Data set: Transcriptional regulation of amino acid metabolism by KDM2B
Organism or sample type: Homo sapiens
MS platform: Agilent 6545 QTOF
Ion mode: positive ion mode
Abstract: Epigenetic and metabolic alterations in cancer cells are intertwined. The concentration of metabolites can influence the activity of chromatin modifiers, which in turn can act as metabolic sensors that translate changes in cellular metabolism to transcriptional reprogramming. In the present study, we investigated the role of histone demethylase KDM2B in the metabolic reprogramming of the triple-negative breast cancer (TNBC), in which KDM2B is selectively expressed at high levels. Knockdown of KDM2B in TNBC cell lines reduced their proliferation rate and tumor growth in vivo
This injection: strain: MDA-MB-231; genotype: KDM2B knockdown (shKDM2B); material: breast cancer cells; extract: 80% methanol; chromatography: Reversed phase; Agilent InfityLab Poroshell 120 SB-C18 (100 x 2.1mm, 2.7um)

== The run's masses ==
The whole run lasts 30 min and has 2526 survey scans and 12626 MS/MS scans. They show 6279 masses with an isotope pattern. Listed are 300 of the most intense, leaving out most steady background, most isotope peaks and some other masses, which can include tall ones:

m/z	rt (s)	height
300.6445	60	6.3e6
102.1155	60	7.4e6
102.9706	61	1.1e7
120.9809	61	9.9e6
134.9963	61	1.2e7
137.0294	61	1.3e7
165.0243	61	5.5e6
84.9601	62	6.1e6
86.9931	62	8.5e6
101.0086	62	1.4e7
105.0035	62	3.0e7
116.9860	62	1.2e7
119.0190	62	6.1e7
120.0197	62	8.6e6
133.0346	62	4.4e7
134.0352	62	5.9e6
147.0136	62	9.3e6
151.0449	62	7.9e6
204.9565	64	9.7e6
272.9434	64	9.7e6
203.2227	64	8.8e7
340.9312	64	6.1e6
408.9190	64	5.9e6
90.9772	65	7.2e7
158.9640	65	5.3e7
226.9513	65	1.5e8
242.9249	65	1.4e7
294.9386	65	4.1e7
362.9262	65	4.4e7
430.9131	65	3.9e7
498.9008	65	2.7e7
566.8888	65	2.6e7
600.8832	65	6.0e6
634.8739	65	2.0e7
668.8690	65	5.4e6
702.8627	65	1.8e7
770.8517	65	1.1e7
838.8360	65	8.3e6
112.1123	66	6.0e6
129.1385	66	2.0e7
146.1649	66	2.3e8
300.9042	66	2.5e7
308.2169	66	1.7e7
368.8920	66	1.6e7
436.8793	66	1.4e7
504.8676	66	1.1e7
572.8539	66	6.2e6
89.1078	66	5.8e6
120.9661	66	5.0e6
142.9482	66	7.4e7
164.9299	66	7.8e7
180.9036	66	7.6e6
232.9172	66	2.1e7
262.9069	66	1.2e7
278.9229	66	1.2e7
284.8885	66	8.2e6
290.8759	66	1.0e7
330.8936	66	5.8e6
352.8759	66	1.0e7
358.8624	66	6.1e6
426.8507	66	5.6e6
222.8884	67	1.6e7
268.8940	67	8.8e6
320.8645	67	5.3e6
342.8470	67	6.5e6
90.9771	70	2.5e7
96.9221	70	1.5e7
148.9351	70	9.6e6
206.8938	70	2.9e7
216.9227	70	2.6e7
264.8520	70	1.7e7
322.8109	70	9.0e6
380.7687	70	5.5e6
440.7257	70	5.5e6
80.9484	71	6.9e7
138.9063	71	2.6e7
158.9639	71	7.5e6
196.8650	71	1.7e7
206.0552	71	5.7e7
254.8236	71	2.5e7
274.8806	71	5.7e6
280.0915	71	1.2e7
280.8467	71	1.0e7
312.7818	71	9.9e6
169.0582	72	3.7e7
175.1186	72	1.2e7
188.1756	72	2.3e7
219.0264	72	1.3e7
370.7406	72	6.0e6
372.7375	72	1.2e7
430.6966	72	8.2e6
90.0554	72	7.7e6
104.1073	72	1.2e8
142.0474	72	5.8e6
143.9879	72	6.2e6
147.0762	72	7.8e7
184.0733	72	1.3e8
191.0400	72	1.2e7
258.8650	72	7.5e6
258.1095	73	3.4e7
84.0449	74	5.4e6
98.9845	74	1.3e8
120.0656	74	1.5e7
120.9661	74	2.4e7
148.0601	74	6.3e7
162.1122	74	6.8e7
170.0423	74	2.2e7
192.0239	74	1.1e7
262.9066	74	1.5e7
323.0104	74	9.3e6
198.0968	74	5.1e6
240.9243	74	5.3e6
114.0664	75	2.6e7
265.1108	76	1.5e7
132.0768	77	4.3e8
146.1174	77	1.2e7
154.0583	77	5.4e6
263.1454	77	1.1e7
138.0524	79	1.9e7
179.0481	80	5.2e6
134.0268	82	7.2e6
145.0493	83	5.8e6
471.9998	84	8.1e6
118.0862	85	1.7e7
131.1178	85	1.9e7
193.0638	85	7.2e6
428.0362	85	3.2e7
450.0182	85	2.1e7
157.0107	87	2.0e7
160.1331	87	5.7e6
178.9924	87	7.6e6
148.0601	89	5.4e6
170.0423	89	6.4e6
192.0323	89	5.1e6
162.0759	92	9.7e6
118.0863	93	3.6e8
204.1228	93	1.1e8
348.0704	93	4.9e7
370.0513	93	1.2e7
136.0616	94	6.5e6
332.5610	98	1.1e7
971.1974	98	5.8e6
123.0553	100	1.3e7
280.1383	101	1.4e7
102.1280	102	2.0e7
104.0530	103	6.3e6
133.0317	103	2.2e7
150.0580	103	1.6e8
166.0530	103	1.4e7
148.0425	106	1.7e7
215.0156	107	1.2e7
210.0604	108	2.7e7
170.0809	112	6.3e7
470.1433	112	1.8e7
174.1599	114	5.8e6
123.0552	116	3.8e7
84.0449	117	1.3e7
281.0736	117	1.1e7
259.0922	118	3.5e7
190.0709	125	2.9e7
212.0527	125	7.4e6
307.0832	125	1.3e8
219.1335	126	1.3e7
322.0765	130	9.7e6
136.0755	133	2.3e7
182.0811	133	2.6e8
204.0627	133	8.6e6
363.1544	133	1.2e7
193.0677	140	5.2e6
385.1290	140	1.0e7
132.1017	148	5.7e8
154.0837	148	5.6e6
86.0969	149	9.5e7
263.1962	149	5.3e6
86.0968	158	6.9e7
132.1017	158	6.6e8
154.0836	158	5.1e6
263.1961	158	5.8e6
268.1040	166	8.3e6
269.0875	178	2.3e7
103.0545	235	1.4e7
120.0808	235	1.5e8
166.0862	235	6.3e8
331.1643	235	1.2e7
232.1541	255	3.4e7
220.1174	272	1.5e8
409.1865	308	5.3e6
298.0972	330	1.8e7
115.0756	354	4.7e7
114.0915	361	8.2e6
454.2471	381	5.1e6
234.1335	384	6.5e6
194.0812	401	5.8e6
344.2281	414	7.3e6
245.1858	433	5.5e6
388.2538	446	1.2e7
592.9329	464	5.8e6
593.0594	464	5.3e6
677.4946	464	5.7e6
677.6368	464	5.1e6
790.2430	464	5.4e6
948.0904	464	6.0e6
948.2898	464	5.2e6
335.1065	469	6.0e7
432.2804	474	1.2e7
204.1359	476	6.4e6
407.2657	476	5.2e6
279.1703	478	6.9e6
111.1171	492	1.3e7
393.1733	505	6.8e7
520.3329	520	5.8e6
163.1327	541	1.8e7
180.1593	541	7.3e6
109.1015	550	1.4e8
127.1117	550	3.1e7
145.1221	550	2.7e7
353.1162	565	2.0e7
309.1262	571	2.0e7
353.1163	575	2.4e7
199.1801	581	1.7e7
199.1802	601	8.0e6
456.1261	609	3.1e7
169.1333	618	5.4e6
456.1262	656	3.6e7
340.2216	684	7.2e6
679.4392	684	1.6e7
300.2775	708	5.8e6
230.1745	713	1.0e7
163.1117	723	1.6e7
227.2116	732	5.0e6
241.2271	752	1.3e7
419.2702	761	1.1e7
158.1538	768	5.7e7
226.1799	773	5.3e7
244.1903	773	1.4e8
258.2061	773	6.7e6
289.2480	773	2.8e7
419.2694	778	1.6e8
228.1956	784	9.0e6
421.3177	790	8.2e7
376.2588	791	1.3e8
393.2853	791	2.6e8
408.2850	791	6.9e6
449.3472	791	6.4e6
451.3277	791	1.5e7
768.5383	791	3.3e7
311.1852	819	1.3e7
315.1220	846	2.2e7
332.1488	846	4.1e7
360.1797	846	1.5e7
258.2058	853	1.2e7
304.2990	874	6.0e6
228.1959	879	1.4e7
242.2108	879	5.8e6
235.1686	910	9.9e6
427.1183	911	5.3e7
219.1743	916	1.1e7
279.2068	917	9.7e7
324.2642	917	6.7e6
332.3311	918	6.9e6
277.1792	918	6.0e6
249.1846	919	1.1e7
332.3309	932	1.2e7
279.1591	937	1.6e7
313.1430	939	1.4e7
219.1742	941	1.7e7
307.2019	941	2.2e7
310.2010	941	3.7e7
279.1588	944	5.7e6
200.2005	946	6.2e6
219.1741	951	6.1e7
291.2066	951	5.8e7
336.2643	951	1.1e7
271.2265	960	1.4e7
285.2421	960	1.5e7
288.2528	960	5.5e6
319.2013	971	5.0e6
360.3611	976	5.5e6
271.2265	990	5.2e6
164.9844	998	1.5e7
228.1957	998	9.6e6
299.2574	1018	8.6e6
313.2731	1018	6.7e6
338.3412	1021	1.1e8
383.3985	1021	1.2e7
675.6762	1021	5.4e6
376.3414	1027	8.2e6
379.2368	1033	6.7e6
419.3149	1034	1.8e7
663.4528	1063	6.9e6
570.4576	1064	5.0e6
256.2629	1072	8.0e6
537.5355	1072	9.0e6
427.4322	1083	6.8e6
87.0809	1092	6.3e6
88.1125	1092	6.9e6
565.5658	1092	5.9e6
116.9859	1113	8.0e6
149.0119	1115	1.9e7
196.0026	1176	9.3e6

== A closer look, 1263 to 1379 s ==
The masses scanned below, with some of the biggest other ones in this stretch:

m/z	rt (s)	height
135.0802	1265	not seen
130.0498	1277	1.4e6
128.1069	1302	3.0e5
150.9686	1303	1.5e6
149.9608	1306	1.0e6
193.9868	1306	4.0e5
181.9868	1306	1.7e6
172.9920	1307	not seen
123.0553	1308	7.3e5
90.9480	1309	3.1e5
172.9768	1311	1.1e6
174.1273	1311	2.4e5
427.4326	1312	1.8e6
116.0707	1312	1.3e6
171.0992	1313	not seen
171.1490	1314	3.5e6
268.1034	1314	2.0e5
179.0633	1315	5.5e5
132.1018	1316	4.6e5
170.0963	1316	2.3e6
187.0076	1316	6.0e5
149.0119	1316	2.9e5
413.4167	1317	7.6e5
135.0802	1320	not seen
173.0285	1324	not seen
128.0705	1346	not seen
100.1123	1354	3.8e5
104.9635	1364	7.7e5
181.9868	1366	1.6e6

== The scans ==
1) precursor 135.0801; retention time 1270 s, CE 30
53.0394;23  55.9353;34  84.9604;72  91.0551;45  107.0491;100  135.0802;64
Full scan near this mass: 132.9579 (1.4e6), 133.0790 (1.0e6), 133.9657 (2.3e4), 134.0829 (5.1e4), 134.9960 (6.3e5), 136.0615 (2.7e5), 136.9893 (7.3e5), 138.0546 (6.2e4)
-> Composition C9H11O+; not identified further. Estimated probability 0.99.
Peak formulas, by exact mass: 135.0802 C9H11O+ precursor | 107.0491 C7H7O+ (loss of C2H4) | 91.0551 C7H7+ (loss of C2H4O) | 53.0394 C4H5+ (loss of C5H6O)

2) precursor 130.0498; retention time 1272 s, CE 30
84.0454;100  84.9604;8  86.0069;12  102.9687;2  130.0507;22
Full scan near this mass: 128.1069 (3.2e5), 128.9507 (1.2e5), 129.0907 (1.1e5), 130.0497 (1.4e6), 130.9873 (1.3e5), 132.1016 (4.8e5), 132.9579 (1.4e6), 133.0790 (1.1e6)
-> Composition C5H8NO3+; not identified further. Estimated probability 0.99. Likely class: Carboxylic acids and derivatives.
Peak formulas, by exact mass: 130.0507 C5H8NO3+ precursor | 84.0454 C4H6NO+ (loss of CH2O2)

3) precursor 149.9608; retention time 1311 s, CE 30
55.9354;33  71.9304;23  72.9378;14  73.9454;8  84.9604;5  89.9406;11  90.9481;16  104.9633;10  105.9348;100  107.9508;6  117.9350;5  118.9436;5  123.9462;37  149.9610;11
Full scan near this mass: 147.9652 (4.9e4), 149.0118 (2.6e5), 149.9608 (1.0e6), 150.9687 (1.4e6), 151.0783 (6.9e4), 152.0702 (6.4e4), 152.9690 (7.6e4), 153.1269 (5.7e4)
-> Likely inorganic or metal-containing ion. Estimated probability 0.80.

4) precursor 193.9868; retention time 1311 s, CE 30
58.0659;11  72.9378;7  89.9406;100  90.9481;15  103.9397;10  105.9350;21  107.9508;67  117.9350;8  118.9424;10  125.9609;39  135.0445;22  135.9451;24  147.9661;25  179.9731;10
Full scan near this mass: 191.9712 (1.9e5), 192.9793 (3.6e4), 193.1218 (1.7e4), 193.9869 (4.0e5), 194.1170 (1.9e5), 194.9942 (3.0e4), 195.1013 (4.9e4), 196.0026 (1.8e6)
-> Likely inorganic or metal-containing ion. Estimated probability 0.80.

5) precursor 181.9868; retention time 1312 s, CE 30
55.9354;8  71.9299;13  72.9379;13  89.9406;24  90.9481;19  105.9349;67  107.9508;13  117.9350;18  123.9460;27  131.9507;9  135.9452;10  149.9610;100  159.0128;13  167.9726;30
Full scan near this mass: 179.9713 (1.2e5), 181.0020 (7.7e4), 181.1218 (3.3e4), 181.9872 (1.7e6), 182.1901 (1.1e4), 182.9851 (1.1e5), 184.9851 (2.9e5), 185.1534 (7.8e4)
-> Likely inorganic or metal-containing ion. Estimated probability 0.80.

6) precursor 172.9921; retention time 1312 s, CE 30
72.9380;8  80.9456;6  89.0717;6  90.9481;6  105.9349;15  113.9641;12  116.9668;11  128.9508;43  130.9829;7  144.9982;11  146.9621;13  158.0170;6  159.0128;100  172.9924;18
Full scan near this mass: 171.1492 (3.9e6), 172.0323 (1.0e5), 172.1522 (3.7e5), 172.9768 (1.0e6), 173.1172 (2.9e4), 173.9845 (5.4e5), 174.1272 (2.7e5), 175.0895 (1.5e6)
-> Likely inorganic or metal-containing ion. Estimated probability 0.80.

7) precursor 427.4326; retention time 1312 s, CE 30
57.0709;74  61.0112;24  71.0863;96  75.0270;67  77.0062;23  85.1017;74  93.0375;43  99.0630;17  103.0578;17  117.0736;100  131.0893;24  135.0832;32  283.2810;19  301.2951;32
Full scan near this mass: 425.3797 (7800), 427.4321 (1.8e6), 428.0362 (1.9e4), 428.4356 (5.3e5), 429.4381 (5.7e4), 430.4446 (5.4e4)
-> Fragments with one fitting formula: 85.1017 C6H13+, 71.0863 C5H11+.

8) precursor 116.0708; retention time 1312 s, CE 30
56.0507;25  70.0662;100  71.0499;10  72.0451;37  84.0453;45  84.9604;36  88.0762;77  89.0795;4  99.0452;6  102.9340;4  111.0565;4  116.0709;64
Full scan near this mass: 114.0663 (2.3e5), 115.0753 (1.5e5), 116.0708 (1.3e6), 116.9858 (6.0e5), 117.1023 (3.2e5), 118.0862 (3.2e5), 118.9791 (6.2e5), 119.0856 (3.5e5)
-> Likely formula C5H9NO2 ([M+H]+, ion C5H10NO2+). Estimated probability 0.77.
Peak formulas, by exact mass: 116.0709 C5H10NO2+ precursor | 99.0452 C5H7O2+ (loss of NH3) | 88.0762 C4H10NO+ (loss of CO) | 84.0453 C4H6NO+ (loss of CH4O) | 72.0451 C3H6NO+ (loss of C2H4O) | 71.0499 C4H7O+ (loss of CH3NO) | 70.0662 C4H8N+ (loss of CH2O2) | 56.0507 C3H6N+ (loss of C2H4O2)

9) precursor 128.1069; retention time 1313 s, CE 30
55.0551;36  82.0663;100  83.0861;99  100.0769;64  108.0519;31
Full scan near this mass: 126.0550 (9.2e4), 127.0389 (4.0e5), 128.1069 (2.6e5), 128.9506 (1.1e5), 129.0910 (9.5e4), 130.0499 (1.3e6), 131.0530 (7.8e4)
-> Likely formula C7H13NO ([M+H]+, ion C7H14NO+). A better scan would help confirm this. Estimated probability 0.73.
Candidates for C7H13NO [M+H]+, with the chance of each: 0.27 N-Cyclohexylformamide, O=CNC1CCCCC1 | 0.04 Cyclohexanecarboxamide, NC(=O)C1CCCCC1 | 0.69 other
Peak formulas, by exact mass: 100.0769 C5H10NO+ (loss of C2H4) | 83.0861 C6H11+ (loss of CH3NO) | 82.0663 C5H8N+ (loss of C2H6O) | 55.0551 C4H7+ (loss of C3H7NO)

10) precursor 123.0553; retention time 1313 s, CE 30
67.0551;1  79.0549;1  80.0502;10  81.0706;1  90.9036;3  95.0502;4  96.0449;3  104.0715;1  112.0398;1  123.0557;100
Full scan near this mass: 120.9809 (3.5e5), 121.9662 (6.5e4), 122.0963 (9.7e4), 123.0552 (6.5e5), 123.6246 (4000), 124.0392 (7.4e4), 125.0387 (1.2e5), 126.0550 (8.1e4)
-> [M+H]+ of C6H6N2O; a weak lead is Nicotinamide, NC(=O)c1cccnc1 or something close to it. Estimated probability 0.65. Likely class: Pyridines and derivatives.
Candidates for C6H6N2O [M+H]+, with the chance of each: 0.40 Nicotinamide, NC(=O)c1cccnc1 | 0.60 other
Peak formulas, by exact mass: 123.0557 C6H7N2O+ precursor | 96.0449 C5H6NO+ (loss of HCN) | 80.0502 C5H6N+ (loss of HNCO) | 67.0551 C5H7+ (loss of CN2O)

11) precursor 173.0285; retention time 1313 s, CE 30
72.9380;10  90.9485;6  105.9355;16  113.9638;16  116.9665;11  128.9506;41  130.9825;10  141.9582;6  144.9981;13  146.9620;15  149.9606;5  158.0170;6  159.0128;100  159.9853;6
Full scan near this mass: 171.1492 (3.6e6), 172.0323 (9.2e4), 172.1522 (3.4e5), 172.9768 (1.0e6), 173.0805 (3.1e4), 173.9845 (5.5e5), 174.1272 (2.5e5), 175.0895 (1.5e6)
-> Likely inorganic or metal-containing ion. Estimated probability 0.80.

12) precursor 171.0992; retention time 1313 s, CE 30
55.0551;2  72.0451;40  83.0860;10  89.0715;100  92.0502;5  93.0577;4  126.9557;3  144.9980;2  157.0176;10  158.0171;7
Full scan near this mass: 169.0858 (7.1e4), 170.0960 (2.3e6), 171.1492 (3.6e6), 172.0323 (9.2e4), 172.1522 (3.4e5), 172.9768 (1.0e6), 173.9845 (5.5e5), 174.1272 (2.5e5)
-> Composition C12H12N+; not identified further. The selected precursor is its M+1 isotope peak.

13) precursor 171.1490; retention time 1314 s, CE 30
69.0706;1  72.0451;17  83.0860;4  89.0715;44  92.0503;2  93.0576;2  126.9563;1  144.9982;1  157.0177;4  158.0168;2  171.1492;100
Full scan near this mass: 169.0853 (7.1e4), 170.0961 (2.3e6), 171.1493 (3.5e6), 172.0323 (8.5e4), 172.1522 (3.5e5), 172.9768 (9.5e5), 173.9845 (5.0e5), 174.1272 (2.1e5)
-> [M+H]+ of C9H18N2O; best candidate, uncertain: 3-Cyclohexyl-1,1-dimethylurea, CN(C)C(=O)NC1CCCCC1. Estimated probability 0.65.
Candidates for C9H18N2O [M+H]+, with the chance of each: 0.65 3-Cyclohexyl-1,1-dimethylurea, CN(C)C(=O)NC1CCCCC1 | 0.35 other
Peak formulas, by exact mass: 171.1492 C9H19N2O+ precursor | 92.0503 C6H6N+ | 89.0715 C3H9N2O+ (loss of C6H10) | 83.0860 C6H11+ (loss of C3H8N2O) | 72.0451 C3H6NO+ (loss of C6H13N)

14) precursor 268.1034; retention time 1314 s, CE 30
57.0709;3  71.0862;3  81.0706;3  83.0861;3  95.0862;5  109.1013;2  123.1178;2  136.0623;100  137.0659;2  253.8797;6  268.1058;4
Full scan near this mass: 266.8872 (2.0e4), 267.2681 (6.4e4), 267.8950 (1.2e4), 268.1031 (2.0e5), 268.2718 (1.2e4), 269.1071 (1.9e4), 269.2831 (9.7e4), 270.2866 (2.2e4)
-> [M+H]+ of C10H13N5O4; best candidate, uncertain: Adenosine, Nc1ncnc2c1ncn2C1OC(CO)C(O)C1O. Estimated probability 0.54.
Candidates for C10H13N5O4 [M+H]+, with the chance of each: 0.54 Adenosine, Nc1ncnc2c1ncn2C1OC(CO)C(O)C1O | 0.46 other
Peak formulas, by exact mass: 268.1058 C10H14N5O4+ precursor | 136.0623 C5H6N5+ | 95.0862 C7H11+

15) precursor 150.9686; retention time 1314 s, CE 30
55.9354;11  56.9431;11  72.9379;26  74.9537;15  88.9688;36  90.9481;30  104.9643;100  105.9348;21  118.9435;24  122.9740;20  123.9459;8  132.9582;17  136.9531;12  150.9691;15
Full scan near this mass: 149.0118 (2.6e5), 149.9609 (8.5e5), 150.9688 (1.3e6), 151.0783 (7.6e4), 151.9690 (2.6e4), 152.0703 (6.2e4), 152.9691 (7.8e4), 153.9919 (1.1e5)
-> Likely inorganic or metal-containing ion. Estimated probability 0.80.

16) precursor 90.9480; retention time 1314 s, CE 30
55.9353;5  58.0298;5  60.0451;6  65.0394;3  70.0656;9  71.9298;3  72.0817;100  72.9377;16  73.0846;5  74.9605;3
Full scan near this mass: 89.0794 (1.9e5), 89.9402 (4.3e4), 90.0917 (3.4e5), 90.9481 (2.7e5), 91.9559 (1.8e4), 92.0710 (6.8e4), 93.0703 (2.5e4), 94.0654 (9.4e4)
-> Mass differences fit H2O to 72.9377.

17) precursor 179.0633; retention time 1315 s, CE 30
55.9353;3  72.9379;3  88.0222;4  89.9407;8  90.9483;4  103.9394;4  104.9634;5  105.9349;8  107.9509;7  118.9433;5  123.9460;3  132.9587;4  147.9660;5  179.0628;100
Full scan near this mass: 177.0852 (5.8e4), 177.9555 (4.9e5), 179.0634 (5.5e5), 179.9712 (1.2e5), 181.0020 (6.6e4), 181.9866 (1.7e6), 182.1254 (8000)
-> Likely inorganic or metal-containing ion. Estimated probability 0.80.

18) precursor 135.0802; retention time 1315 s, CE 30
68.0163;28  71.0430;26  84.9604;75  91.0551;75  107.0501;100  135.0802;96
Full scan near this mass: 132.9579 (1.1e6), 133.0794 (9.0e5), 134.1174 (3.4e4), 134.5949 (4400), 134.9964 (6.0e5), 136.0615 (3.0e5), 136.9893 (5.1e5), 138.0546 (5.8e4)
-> Likely formula C9H10O ([M+H]+, ion C9H11O+). Estimated probability 0.80.
Candidates for C9H10O [M+H]+, with the chance of each: 0.19 1-ethoxy-4-methylcyclohexa-1,2,3,5-tetraene, CCOC1=C=C=C(C)C=C1 | 0.11 7-methylbicyclo[4.2.0]octa-1(6),2,4-trien-2-ol, CC1Cc2c(O)cccc21 | 0.10 Chromane, c1ccc2c(c1)CCCO2 | 0.08 Chavicol, C=CCc1ccc(O)cc1 | 0.52 other
Peak formulas, by exact mass: 135.0802 C9H11O+ precursor | 107.0501 C7H7O+ (loss of C2H4) | 91.0551 C7H7+ (loss of C2H4O)

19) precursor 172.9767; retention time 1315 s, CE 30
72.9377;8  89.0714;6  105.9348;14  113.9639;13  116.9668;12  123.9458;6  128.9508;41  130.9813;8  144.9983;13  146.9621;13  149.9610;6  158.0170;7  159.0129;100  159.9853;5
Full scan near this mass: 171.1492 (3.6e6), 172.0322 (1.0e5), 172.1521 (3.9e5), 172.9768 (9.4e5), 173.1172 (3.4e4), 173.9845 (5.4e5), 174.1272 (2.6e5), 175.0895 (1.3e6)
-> Likely inorganic or metal-containing ion. Estimated probability 0.80.

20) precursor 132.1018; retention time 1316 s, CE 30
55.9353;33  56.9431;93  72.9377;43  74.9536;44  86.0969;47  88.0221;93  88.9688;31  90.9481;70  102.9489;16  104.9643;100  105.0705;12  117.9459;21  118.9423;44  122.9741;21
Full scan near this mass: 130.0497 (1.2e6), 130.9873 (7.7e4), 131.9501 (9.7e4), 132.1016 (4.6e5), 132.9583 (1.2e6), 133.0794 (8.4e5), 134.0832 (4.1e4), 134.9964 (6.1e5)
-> Composition C6H14NO2+; not identified further. Much of the strong signal is not assigned to this ion.

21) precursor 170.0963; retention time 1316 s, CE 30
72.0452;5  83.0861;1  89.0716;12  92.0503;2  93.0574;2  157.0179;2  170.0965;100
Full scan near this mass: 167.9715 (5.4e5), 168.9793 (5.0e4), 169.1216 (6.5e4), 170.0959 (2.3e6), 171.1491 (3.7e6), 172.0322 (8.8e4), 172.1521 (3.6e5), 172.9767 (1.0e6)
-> Composition C12H12N+; not identified further.

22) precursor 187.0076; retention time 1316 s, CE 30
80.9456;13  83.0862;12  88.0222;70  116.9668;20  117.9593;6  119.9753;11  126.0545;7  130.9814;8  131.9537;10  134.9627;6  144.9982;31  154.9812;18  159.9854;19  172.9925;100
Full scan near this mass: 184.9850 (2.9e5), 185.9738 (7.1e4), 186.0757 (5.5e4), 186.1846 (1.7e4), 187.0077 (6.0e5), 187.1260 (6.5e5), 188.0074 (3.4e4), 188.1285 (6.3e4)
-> Mass differences fit C2H2O to 144.9982. The spectrum may be mixed.

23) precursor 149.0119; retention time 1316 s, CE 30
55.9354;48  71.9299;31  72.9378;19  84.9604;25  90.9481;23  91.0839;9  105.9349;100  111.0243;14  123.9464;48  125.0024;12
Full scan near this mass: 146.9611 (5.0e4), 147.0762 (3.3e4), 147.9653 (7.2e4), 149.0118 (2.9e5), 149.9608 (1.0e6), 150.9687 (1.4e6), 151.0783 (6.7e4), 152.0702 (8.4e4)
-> Likely inorganic or metal-containing ion. Estimated probability 0.80.

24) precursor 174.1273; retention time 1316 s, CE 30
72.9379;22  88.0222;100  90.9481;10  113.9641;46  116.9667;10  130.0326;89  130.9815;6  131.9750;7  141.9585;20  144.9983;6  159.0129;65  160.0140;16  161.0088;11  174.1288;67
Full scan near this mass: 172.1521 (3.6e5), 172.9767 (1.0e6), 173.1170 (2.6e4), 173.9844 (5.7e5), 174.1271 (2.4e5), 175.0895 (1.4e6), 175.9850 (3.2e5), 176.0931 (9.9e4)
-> Ion formula probably C12H16N+. The call may need more than this one scan. Much of the strong signal is not assigned to this ion. The spectrum may be mixed.

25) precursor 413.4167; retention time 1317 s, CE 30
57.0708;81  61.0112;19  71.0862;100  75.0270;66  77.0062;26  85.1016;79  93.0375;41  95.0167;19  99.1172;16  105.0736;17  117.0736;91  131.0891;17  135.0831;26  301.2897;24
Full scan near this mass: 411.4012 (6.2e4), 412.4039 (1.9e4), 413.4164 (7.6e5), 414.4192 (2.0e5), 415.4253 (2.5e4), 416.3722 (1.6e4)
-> Fragments with one fitting formula: 99.1172 C7H15+, 85.1016 C6H13+, 71.0862 C5H11+.

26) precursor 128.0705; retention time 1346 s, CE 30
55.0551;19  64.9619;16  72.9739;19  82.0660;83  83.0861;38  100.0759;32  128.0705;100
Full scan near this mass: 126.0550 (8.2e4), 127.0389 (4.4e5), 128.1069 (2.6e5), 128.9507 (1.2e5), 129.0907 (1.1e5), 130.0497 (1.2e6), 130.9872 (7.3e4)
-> Composition C6H10NO2+; not identified further. Estimated probability 1.00.
Candidates, with the chance of each: 0.17 O=C(O)C1=NCCCC1 as [M+H]+ | 0.07 Isoguvacine, O=C(O)C1=CCNCC1 as [M+H]+ | 0.04 O=C(O)C1CCC(O)CN1 as [M+H-H2O]+ | 0.04 4-Methylene-proline, C=C1CNC(C(=O)O)C1 as [M+H]+ | 0.68 other
Peak formulas, by exact mass: 128.0705 C6H10NO2+ precursor | 100.0759 C5H10NO+ (loss of CO) | 82.0660 C5H8N+ (loss of CH2O2) | 55.0551 C4H7+ (loss of C2H3NO2)

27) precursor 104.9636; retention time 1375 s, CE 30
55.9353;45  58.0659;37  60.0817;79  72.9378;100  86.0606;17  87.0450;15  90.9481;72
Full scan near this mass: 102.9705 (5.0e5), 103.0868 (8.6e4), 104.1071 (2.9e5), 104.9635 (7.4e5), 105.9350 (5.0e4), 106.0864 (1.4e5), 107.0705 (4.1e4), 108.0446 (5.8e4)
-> Reads as iron adduct ion (FeCH5O2+). Estimated probability 0.97.

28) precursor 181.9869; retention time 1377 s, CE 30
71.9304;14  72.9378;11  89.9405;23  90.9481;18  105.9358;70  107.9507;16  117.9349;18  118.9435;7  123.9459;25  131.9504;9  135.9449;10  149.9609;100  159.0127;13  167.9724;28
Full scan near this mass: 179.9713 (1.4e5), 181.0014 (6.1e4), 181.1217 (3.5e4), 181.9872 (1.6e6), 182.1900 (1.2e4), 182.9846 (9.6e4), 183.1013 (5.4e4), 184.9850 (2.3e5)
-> Likely inorganic or metal-containing ion. Estimated probability 0.80.

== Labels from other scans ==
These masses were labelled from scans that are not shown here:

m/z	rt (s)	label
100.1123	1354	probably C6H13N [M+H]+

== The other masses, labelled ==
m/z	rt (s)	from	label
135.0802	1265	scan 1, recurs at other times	C9H11O+ (not in the survey scan, so doubtful) (perhaps background, or a peak's tail)
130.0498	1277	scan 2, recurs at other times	C5H8NO3+ (perhaps background, or a peak's tail)
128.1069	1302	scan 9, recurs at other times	probably C7H13NO [M+H]+ (perhaps background, or a peak's tail)
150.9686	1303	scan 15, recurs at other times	probably an inorganic or metal-containing ion (perhaps background, or a peak's tail)
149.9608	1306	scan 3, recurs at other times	probably an inorganic or metal-containing ion (perhaps background, or a peak's tail)
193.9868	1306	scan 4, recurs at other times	probably an inorganic or metal-containing ion (perhaps background, or a peak's tail)
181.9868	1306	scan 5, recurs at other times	probably an inorganic or metal-containing ion (perhaps background, or a peak's tail)
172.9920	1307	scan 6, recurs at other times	probably an inorganic or metal-containing ion (not in the survey scan, so doubtful) (perhaps background, or a peak's tail)
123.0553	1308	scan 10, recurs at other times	tentatively Nicotinamide or an isomer, C6H6N2O [M+H]+ (perhaps background, or a peak's tail)
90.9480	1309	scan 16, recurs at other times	unknown (perhaps background, or a peak's tail)
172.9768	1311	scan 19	probably an inorganic or metal-containing ion
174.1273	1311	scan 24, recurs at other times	tentatively C12H16N+ (the spectrum may be mixed) (perhaps background, or a peak's tail)
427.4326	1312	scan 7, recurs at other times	unknown (perhaps background, or a peak's tail)
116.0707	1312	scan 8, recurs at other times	probably C5H9NO2 [M+H]+ (perhaps background, or a peak's tail)
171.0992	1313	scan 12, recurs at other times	perhaps an isotope peak of C12H12N+ (not in the survey scan, so doubtful) (perhaps background, or a peak's tail)
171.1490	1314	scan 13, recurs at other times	tentatively 3-Cyclohexyl-1,1-dimethylurea, C9H18N2O [M+H]+ (perhaps background, or a peak's tail)
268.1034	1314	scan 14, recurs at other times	tentatively Adenosine, C10H13N5O4 [M+H]+ (perhaps background, or a peak's tail)
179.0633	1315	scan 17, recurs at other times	probably an inorganic or metal-containing ion (perhaps background, or a peak's tail)
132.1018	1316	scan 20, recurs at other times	probably C6H14NO2+ (the spectrum may be mixed) (perhaps background, or a peak's tail)
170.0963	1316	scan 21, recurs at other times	probably C12H12N+ (perhaps background, or a peak's tail)
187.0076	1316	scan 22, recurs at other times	unknown (perhaps background, or a peak's tail)
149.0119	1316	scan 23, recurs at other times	probably an inorganic or metal-containing ion (perhaps background, or a peak's tail)
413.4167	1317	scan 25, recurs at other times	unknown (perhaps background, or a peak's tail)
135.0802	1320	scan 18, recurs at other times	probably C9H10O [M+H]+ (not in the survey scan, so doubtful) (perhaps background, or a peak's tail)
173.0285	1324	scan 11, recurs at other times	probably an inorganic or metal-containing ion (not in the survey scan, so doubtful) (perhaps background, or a peak's tail)
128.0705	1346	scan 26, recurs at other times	C6H10NO2+ (not in the survey scan, so doubtful) (perhaps background, or a peak's tail)
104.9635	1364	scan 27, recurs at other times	probably an iron adduct ion (perhaps background, or a peak's tail)
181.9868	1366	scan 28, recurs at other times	probably an inorganic or metal-containing ion (perhaps background, or a peak's tail)